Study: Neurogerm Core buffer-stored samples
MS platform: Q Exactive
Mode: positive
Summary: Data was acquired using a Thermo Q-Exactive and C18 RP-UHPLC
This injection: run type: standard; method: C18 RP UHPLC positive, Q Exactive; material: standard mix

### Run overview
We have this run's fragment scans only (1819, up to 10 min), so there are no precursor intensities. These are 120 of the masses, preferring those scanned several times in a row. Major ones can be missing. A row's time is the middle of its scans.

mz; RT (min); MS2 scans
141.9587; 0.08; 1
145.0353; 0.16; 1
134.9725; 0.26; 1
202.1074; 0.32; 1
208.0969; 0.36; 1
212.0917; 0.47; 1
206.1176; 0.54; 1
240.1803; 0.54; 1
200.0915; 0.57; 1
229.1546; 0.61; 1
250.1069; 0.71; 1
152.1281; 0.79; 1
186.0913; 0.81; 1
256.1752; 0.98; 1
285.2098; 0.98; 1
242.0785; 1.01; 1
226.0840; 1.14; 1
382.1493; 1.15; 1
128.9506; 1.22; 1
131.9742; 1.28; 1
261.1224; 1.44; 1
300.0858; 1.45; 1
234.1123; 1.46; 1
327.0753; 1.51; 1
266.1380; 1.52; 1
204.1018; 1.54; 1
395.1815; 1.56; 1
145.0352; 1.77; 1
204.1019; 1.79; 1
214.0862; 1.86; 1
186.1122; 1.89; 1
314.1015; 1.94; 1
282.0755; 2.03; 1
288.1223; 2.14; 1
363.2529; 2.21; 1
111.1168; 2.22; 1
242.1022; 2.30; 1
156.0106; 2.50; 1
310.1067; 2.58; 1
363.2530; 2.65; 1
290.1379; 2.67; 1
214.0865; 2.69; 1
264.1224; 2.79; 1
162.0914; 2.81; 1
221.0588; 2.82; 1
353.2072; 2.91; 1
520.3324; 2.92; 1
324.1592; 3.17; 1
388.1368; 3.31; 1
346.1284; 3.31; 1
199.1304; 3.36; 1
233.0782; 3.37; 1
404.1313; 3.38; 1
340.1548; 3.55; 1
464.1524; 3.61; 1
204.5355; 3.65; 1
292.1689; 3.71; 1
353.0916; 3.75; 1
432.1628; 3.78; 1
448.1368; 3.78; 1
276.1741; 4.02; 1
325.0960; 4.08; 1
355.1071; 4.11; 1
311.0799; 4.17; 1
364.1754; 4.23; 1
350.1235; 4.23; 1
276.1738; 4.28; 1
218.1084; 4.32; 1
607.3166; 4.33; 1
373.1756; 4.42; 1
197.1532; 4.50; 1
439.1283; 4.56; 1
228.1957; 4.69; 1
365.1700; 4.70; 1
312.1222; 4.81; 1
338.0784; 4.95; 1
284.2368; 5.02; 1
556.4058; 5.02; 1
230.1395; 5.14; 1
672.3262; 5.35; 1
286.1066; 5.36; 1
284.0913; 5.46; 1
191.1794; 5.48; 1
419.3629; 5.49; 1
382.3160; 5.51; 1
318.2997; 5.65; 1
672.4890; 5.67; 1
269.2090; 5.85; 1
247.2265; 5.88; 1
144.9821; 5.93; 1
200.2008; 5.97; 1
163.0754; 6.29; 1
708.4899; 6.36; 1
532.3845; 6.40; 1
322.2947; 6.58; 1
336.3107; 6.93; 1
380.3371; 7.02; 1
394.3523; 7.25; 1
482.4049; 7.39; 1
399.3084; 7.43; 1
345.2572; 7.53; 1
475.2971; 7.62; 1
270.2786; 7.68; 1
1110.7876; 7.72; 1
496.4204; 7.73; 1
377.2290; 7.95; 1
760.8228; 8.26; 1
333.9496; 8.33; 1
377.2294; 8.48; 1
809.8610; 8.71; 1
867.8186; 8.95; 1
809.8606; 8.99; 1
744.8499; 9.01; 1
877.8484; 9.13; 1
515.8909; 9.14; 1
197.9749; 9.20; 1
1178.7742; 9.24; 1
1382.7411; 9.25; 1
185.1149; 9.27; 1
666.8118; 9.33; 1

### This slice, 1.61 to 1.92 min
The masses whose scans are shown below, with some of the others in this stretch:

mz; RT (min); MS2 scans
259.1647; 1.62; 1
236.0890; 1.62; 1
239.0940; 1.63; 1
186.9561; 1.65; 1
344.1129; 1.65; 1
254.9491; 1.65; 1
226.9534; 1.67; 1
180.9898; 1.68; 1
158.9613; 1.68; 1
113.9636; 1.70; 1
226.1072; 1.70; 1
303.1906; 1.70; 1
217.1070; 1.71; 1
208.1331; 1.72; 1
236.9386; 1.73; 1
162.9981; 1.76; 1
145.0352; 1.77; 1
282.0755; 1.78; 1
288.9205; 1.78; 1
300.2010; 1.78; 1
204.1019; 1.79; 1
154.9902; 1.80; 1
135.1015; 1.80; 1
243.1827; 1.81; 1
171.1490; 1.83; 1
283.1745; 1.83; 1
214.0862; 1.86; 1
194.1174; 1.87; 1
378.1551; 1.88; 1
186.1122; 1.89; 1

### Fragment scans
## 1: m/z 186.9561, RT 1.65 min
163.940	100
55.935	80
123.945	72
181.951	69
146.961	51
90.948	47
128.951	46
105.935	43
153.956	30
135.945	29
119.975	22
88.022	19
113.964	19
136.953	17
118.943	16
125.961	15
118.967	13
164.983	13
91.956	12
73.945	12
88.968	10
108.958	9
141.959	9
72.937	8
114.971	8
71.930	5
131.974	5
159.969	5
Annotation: Reads as inorganic or metal-containing ion.

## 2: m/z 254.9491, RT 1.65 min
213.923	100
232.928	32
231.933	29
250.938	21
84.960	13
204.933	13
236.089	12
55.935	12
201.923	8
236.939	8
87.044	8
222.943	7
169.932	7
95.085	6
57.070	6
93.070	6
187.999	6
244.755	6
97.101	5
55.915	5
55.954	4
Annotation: Reads as inorganic or metal-containing ion.

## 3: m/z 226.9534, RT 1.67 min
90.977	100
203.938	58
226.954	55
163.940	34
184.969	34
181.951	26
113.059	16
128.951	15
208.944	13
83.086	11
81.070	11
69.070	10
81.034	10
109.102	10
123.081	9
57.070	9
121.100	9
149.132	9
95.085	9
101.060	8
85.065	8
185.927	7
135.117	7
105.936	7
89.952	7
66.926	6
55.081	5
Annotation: Reads as salt cluster ion. This scan alone may not settle the call.

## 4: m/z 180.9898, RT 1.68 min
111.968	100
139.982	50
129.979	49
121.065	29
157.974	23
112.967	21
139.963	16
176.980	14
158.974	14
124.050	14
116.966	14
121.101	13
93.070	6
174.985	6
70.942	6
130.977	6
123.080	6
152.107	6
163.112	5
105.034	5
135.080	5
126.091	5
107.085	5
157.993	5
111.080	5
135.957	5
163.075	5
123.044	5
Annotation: Reads as inorganic or metal-containing ion.

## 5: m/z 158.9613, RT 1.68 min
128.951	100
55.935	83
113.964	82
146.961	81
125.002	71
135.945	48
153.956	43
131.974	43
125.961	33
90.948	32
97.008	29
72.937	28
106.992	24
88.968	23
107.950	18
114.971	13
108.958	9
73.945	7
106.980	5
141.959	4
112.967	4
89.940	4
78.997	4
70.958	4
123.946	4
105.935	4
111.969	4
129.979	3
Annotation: Reads as salt cluster ion.

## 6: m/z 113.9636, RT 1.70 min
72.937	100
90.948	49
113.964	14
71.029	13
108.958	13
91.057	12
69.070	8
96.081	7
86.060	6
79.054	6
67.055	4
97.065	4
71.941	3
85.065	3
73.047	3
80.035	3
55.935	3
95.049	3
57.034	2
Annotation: Likely iron adduct ion: FeC2H4NO+.

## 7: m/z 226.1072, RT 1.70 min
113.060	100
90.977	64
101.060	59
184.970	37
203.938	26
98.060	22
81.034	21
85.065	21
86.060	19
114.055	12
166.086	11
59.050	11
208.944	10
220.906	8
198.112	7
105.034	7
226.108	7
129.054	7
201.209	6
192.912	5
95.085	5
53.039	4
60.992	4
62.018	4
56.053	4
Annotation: Likely formula C11H15NO4 ([M+H]+, ion C11H16NO4+).
Peaks:
226.108 C11H16NO4+ (precursor)
198.112 C10H16NO3+
166.086 C9H12NO2+
129.054 C6H9O3+
114.055 C5H8NO2+
113.060 C6H9O2+
105.034 C7H5O+
101.060 C5H9O2+
98.060 C5H8NO+
95.085 C7H11+
86.060 C4H8NO+
85.065 C5H9O+
81.034 C5H5O+
59.050 C3H7O+
53.039 C4H5+

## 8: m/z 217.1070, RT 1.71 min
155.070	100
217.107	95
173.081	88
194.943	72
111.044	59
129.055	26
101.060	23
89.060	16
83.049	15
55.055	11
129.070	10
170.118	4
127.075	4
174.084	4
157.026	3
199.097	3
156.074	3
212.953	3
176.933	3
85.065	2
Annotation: Tentatively Lactone G (AA-DEG), O=C1CCCCC(=O)OCCOCCO1 (C10H16O5, [M+H]+). This scan alone may not settle the call.
Peaks:
217.107 C10H17O5+ (precursor)
173.081 C8H13O4+
155.070 C8H11O3+
129.055 C6H9O3+
111.044 C6H7O2+
101.060 C5H9O2+
89.060 C4H9O2+
83.049 C5H7O+
55.055 C4H7+
Candidates for C10H16O5 [M+H]+, with the chance of each:
Lactone G (AA-DEG), O=C1CCCCC(=O)OCCOCCO1: 0.57
none of these: 0.43

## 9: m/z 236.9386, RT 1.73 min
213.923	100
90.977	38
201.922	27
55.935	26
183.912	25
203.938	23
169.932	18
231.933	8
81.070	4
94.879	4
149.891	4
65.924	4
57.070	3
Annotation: Reads as inorganic or metal-containing ion.

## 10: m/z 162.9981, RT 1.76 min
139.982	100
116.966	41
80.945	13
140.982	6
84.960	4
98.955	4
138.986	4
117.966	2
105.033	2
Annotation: Reads as inorganic or metal-containing ion.

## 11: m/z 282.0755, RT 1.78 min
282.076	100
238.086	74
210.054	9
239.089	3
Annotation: Likely formula C16H11NO4 ([M+H]+, ion C16H12NO4+).
Peaks:
282.076 C16H12NO4+ (precursor)
238.086 C15H12NO2+
210.054 C13H8NO2+

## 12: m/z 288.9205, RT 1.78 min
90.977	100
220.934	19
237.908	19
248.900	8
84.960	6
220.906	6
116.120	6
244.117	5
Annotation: Reads as inorganic or metal-containing ion.

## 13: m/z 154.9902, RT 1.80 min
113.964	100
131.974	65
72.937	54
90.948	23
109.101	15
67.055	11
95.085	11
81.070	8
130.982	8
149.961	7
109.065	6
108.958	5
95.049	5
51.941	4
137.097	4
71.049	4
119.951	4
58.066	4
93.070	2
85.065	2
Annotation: Reads as inorganic or metal-containing ion.

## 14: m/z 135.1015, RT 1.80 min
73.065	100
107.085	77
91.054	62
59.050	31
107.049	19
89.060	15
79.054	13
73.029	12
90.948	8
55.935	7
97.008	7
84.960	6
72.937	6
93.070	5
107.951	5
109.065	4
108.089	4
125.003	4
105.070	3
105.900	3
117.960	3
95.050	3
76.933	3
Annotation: Likely formula C6H14O3 ([M+H]+, ion C6H15O3+).

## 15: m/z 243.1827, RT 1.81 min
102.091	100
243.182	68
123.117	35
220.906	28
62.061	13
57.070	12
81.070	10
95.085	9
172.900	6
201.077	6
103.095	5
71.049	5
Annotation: By mass alone: 123.117 C9H15+, 95.085 C7H11+, 81.070 C6H9+, 62.061 C2H8NO+, 57.070 C4H9+.

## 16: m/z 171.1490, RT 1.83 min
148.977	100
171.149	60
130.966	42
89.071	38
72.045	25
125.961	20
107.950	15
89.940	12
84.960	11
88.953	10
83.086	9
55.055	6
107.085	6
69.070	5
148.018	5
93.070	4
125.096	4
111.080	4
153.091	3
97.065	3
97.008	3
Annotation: Tentative composition C9H19N2O+. Some main peaks are unassigned, so the spectrum may be mixed.

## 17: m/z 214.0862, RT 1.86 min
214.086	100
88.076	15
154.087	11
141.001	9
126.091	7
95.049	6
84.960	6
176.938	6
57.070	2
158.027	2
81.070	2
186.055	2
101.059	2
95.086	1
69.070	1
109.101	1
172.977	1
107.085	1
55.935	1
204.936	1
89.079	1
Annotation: Tentative composition C13H12NO2+.

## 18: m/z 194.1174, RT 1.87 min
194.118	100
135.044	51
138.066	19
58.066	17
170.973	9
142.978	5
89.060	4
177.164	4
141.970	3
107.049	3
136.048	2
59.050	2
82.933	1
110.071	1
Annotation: Tentatively (4-carboxyphenyl)methyl-trimethylazanium, C[N+](C)(C)Cc1ccc(C(=O)O)cc1 (C11H16NO2, [M]+).
Peaks:
194.118 C11H16NO2+ (precursor)
135.044 C8H7O2+
107.049 C7H7O+
59.050 C3H7O+
58.066 C3H8N+
Candidates for C11H16NO2 [M]+, with the chance of each:
(4-carboxyphenyl)methyl-trimethylazanium, C[N+](C)(C)Cc1ccc(C(=O)O)cc1: 0.53
(3-carboxyphenyl)methyl-trimethylazanium, C[N+](C)(C)Cc1cccc(C(=O)O)c1: 0.06
none of these: 0.41

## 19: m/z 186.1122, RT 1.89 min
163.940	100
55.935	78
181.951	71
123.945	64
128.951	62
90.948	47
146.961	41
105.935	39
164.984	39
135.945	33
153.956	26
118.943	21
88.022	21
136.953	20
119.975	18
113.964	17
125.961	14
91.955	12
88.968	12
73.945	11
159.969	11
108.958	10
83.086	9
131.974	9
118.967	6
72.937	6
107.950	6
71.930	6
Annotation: Reads as inorganic or metal-containing ion.

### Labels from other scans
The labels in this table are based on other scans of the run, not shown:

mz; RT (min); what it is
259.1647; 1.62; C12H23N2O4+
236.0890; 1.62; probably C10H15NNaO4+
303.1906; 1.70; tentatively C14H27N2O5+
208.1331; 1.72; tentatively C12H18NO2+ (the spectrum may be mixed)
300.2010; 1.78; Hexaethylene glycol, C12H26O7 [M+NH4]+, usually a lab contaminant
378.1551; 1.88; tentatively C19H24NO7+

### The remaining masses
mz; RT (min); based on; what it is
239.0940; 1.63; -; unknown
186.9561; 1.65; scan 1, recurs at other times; probably an inorganic or metal-containing ion (perhaps background, or a peak's tail)
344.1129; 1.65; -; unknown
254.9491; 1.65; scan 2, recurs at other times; probably an inorganic or metal-containing ion (perhaps background, or a peak's tail)
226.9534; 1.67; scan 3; probably a salt cluster ion
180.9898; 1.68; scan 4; probably an inorganic or metal-containing ion
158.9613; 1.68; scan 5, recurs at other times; probably a salt cluster ion (perhaps background, or a peak's tail)
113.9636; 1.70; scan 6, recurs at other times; probably an iron adduct ion (perhaps background, or a peak's tail)
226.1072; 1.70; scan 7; probably C11H15NO4 [M+H]+
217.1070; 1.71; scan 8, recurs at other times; tentatively Lactone G (AA-DEG), C10H16O5 [M+H]+, usually a lab contaminant (perhaps background, or a peak's tail)
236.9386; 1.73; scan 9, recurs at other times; probably an inorganic or metal-containing ion (perhaps background, or a peak's tail)
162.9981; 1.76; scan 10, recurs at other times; probably an inorganic or metal-containing ion (perhaps background, or a peak's tail)
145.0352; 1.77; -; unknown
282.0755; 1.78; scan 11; probably C16H11NO4 [M+H]+
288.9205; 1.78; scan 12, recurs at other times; probably an inorganic or metal-containing ion (perhaps background, or a peak's tail)
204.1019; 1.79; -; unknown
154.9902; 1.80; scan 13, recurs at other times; probably an inorganic or metal-containing ion (perhaps background, or a peak's tail)
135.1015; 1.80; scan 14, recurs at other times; probably C6H14O3 [M+H]+ (perhaps background, or a peak's tail)
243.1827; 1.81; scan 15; unknown
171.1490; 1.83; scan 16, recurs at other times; tentatively C9H19N2O+ (the spectrum may be mixed) (perhaps background, or a peak's tail)
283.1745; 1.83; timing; probably [M+H]+ of the molecule that gives 300.2010 (Hexaethylene glycol), usually a lab contaminant
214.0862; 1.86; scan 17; tentatively C13H12NO2+
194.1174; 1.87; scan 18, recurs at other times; tentatively (4-carboxyphenyl)methyl-trimethylazanium, C11H16NO2 [M]+, usually a lab contaminant (perhaps background, or a peak's tail)
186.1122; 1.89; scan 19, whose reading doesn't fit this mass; unknown

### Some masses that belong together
- At 1.78 min, 2 masses probably come from one molecule, Hexaethylene glycol (C12H26O7), usually a lab contaminant: 300.2010 [M+NH4]+ and 283.1745 [M+H]+.